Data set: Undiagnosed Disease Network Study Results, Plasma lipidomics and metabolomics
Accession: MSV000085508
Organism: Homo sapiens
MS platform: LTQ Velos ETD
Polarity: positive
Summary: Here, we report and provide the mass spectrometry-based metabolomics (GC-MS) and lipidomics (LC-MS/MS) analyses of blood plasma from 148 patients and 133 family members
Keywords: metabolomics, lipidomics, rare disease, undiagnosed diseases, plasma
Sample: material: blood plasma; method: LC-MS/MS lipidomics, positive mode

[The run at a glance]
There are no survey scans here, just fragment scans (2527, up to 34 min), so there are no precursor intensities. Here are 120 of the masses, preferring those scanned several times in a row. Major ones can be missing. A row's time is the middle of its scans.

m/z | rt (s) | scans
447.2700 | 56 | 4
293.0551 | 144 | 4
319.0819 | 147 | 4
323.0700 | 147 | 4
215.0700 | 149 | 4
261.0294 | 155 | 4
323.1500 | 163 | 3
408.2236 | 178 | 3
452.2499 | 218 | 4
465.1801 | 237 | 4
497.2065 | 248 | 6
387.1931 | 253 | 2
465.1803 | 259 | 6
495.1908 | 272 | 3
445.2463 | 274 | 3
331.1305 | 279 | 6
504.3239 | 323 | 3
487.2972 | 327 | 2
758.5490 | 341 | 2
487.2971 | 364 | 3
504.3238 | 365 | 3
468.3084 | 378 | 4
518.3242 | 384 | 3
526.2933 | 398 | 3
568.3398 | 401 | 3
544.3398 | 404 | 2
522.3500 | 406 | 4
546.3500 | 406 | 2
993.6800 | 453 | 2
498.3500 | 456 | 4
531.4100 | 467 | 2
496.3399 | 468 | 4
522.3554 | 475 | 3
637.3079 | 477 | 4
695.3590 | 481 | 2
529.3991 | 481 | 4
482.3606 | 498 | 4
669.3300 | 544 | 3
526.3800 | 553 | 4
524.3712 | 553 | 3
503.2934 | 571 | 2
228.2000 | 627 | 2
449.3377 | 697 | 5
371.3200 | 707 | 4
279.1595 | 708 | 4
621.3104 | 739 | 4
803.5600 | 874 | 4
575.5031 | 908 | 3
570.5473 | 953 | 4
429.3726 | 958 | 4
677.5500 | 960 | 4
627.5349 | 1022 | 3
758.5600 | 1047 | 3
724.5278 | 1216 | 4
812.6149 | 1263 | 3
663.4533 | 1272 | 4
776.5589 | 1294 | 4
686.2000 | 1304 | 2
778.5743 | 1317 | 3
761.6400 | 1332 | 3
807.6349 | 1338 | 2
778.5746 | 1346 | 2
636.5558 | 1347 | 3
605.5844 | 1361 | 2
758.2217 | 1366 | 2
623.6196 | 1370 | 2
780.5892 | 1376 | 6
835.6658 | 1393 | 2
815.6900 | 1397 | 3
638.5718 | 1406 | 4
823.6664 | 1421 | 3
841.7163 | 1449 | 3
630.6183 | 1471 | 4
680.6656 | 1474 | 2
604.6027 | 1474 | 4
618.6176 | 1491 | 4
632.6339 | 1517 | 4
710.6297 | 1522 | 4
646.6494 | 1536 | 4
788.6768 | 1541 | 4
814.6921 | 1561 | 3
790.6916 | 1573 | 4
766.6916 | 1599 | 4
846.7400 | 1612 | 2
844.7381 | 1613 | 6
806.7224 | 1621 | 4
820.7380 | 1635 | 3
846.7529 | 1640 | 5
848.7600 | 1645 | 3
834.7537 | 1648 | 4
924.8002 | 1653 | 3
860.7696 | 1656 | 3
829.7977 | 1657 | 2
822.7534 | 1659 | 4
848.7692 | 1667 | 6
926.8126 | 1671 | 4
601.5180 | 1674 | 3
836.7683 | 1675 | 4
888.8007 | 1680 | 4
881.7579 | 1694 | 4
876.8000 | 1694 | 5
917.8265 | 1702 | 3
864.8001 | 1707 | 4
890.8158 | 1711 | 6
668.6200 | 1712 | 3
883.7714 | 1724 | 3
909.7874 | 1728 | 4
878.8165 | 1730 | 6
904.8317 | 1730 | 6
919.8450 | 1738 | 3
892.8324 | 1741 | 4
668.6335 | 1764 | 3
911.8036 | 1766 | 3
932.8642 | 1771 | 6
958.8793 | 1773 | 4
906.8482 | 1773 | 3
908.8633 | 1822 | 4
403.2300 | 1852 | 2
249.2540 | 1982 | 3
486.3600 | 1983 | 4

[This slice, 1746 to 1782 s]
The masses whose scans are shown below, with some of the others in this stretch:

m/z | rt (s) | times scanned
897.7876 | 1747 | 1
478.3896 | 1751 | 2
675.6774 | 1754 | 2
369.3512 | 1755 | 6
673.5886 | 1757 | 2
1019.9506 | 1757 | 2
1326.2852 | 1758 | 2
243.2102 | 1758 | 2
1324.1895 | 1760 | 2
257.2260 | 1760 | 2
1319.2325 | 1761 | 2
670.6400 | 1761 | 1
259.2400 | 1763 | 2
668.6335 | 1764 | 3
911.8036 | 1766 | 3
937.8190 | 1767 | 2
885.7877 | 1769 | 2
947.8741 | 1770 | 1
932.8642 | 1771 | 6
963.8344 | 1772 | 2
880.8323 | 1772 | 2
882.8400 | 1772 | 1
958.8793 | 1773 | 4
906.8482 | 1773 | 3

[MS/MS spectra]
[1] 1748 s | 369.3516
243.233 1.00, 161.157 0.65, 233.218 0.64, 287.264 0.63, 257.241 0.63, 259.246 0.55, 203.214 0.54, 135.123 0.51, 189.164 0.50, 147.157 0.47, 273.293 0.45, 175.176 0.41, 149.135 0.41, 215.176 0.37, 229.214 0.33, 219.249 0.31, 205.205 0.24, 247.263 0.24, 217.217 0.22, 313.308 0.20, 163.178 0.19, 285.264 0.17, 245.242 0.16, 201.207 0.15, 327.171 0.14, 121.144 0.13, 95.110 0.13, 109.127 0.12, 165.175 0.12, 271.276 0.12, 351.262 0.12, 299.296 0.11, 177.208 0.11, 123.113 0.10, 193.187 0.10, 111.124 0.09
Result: Tentative composition C27H45+. This scan alone may not settle the call. Some main peaks are unassigned, so the spectrum may be mixed.

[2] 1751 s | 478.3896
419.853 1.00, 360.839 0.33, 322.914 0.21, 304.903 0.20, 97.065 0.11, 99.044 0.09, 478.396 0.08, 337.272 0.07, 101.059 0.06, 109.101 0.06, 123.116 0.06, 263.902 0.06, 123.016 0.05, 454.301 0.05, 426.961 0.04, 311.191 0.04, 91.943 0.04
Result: Tentative composition C29H52NO4+. This scan alone may not settle the call. Some main peaks are unassigned, so the spectrum may be mixed.

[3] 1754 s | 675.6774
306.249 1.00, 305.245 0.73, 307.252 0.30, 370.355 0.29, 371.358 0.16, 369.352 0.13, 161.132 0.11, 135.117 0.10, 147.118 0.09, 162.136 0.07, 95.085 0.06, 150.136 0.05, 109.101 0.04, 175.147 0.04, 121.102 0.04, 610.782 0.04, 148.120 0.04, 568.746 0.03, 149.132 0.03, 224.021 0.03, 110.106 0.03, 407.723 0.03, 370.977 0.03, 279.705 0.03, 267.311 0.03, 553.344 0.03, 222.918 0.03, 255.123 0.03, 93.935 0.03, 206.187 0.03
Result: Low-mass fragments fit 161.132 C12H17+, 147.118 C11H15+, 135.117 C10H15+, 95.085 C7H11+.

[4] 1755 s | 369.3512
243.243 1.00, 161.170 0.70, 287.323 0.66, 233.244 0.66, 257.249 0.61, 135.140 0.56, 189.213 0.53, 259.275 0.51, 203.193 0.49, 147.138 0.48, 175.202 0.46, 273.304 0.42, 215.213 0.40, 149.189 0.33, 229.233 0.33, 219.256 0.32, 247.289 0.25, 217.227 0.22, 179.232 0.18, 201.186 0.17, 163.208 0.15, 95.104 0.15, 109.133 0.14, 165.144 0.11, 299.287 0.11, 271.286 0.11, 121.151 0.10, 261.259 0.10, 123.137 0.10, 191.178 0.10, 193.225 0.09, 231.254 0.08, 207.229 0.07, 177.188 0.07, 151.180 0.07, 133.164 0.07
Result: Tentative composition C27H45+. This scan alone may not settle the call. Some main peaks are unassigned, so the spectrum may be mixed.

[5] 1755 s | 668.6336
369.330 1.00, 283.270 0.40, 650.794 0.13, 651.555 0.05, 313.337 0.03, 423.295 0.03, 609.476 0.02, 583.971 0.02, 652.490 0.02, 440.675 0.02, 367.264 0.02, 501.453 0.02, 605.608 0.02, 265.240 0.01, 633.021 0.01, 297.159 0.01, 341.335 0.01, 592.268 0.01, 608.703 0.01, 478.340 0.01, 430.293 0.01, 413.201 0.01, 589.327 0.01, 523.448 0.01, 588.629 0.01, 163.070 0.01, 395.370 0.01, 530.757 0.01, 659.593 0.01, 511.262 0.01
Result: Tentative composition C45H82NO2+. This scan alone may not settle the call. Some main peaks are unassigned, so the spectrum may be mixed.

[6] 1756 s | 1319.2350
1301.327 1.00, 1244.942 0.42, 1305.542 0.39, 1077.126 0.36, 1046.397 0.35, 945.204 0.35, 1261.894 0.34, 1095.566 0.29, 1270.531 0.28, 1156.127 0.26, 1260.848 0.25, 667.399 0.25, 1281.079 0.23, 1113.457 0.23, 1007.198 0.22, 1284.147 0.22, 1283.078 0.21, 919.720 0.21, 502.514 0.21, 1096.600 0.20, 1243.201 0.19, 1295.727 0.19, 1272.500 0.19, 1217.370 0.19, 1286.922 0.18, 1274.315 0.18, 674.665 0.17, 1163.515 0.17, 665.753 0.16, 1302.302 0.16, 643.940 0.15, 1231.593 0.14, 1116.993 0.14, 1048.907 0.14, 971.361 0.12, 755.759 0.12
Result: Tentative composition C90H160NO4+. Another ion of the same compound would help confirm this.

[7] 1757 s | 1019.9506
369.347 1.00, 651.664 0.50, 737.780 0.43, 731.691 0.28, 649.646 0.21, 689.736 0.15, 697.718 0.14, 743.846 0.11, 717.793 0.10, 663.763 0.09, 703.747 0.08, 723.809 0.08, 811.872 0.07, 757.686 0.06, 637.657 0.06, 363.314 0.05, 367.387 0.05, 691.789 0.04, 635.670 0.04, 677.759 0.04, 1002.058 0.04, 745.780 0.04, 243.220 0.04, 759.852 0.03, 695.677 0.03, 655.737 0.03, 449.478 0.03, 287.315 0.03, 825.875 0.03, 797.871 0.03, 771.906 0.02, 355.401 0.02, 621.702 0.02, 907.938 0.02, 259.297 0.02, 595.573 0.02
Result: Tentative composition C72H123O2+. This scan alone may not settle the call. Some main peaks are unassigned, so the spectrum may be mixed.

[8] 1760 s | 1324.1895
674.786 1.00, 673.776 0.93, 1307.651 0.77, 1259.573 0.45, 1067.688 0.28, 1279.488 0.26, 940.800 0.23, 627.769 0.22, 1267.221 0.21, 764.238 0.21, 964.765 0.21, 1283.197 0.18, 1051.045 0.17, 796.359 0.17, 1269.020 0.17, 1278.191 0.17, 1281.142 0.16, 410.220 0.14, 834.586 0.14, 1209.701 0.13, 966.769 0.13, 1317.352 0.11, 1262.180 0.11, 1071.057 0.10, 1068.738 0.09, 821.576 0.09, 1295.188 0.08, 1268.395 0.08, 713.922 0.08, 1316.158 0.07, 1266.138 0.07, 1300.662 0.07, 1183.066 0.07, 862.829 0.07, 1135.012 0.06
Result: The ion is C90H156NaO4+. Another ion of the same compound would help confirm this. Some main peaks are unassigned, so the spectrum may be mixed.

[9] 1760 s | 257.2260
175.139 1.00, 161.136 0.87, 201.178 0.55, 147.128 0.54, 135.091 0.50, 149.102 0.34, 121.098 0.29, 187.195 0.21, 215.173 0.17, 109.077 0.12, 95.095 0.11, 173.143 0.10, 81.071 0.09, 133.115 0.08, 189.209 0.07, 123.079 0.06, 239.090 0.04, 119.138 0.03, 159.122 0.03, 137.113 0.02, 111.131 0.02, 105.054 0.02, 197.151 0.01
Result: The ion is C19H29+. This scan alone may not settle the call. Some main peaks are unassigned, so the spectrum may be mixed.

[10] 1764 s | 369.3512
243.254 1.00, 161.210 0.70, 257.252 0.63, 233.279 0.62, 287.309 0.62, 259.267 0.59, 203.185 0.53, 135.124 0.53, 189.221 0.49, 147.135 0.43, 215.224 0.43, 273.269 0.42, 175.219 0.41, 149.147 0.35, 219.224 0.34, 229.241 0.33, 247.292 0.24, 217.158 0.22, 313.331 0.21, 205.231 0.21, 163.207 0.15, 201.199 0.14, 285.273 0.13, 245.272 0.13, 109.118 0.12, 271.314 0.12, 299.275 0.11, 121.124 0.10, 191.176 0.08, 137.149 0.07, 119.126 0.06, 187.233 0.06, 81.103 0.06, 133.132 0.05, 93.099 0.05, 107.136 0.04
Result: The ion is C27H45+. This scan alone may not settle the call. Some main peaks are unassigned, so the spectrum may be mixed.

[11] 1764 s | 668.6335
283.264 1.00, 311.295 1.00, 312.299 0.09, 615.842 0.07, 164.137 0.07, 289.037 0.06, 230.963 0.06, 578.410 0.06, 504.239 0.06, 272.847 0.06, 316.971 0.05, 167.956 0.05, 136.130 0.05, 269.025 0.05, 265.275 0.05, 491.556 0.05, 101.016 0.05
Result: Lipid CE 18:1 (C45H78O2, [M+NH4]+); chains and positions are not fixed. This scan alone may not settle the call.
Peak formulas, by exact mass:
- m/z 283.264 C18H35O2+
- m/z 311.295 C20H39O2+
- m/z 491.556 C35H71+

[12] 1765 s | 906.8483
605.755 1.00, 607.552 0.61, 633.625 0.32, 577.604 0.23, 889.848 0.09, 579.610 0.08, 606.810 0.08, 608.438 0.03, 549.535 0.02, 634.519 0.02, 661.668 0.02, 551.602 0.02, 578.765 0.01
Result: Tentative composition C57H112NO6+. This scan alone may not settle the call.

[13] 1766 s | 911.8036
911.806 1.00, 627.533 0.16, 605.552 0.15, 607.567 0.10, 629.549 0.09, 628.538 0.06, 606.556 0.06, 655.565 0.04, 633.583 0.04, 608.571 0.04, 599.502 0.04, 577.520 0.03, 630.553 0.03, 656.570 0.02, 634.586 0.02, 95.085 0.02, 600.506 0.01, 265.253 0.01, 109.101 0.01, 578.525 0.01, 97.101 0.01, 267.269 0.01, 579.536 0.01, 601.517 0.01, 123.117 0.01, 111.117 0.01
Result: C57H108NaO6+; most likely C57H108O6 as [M+Na]+. No structure assigned.
Peak formulas, by exact mass:
- m/z 95.085 C7H11+
- m/z 97.101 C7H13+
- m/z 109.101 C8H13+
- m/z 111.117 C8H15+
- m/z 123.117 C9H15+
- m/z 265.253 C18H33O+
- m/z 267.269 C18H35O+
- m/z 577.520 C37H69O4+
- m/z 579.536 C37H71O4+
- m/z 599.502 C37H68NaO4+
- m/z 601.517 C37H70NaO4+
- m/z 605.552 C39H73O4+
- m/z 607.567 C39H75O4+
- m/z 627.533 C39H72NaO4+
- m/z 633.583 C41H77O4+
- m/z 655.565 C41H76NaO4+
- m/z 911.806 C57H108NaO6+ (precursor)

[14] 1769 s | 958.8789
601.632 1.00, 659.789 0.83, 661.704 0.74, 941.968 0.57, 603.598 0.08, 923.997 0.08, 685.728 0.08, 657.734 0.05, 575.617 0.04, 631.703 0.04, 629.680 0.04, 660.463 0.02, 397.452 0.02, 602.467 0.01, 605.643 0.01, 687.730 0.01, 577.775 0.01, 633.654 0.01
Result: Tentative composition C61H116NO6+.

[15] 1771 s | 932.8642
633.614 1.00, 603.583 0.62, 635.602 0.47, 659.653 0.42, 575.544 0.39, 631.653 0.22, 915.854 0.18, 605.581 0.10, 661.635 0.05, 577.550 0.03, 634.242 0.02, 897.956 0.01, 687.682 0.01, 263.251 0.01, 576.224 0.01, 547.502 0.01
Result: The ion is C59H114NO6+. This scan alone may not settle the call.

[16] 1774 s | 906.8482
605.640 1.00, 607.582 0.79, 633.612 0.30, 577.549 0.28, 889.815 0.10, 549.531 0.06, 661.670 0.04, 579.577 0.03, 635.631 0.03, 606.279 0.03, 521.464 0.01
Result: Tentative composition C57H112NO6+.

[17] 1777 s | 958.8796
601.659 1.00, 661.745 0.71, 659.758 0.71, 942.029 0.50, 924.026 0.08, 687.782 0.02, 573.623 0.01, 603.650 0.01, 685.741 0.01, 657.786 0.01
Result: Tentative composition C61H116NO6+.

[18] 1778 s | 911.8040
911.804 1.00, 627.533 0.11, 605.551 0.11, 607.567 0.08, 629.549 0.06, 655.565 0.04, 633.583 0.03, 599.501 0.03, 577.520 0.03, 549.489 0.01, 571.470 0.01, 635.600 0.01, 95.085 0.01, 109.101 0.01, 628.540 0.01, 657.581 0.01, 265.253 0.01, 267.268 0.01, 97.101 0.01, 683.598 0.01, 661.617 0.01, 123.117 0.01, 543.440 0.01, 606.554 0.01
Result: C57H108NaO6+; most likely C57H108O6 as [M+Na]+. No structure assigned. Likely class: Glycerolipids.
Peak formulas, by exact mass:
- m/z 95.085 C7H11+
- m/z 97.101 C7H13+
- m/z 109.101 C8H13+
- m/z 123.117 C9H15+
- m/z 265.253 C18H33O+
- m/z 267.268 C18H35O+
- m/z 543.440 C33H60NaO4+
- m/z 549.489 C35H65O4+
- m/z 571.470 C35H64NaO4+
- m/z 577.520 C37H69O4+
- m/z 599.501 C37H68NaO4+
- m/z 605.551 C39H73O4+
- m/z 607.567 C39H75O4+
- m/z 627.533 C39H72NaO4+
- m/z 633.583 C41H77O4+
- m/z 635.600 C41H79O4+
- m/z 655.565 C41H76NaO4+
- m/z 911.804 C57H108NaO6+ (precursor)

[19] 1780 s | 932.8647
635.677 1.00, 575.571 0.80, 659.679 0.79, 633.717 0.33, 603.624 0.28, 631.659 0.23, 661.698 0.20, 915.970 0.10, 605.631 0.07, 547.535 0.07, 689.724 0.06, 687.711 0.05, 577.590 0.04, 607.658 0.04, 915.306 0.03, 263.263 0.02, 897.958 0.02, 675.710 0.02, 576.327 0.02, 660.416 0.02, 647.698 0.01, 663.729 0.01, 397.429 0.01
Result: The ion is C59H114NO6+. This scan alone may not settle the call.

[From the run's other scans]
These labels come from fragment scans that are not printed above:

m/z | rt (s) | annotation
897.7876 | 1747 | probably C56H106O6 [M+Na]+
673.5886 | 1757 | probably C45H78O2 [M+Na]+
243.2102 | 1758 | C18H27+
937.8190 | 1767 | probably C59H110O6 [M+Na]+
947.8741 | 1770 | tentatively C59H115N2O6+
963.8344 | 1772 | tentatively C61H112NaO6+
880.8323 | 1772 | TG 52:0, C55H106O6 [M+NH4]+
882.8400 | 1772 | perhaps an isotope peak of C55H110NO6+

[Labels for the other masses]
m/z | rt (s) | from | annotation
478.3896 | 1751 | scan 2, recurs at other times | tentatively C29H52NO4+ (the spectrum may be mixed) (perhaps background, or a peak's tail)
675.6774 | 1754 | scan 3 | unknown
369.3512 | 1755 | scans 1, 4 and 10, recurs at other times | tentatively C27H45+ (the spectrum may be mixed) (perhaps background, or a peak's tail)
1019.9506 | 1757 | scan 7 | tentatively C72H123O2+ (the spectrum may be mixed)
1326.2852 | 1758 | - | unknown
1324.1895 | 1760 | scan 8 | probably C90H156NaO4+ (the spectrum may be mixed)
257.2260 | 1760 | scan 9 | probably C19H29+ (the spectrum may be mixed)
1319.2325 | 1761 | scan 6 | tentatively C90H160NO4+
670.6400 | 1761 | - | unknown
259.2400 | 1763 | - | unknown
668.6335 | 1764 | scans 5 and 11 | likely CE 18:1, C45H78O2 [M+NH4]+
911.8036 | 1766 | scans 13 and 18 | probably C57H108O6 [M+Na]+
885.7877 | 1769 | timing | probably [M+Na]+ of the molecule that gives 880.8323 (TG 52:0)
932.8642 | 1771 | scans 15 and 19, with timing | probably [M+NH4]+ of the molecule that gives 937.8190 (C59H110O6)
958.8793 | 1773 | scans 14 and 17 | tentatively C61H116NO6+
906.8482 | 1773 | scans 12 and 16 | tentatively C57H112NO6+

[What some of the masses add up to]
- At 1767 s, 2 masses probably come from one molecule, C59H110O6: 937.8190 [M+Na]+ and 932.8642 [M+NH4]+.
- At 1772 s, 2 masses probably come from one molecule, TG 52:0 (C55H106O6): 880.8323 [M+NH4]+ and 885.7877 [M+Na]+.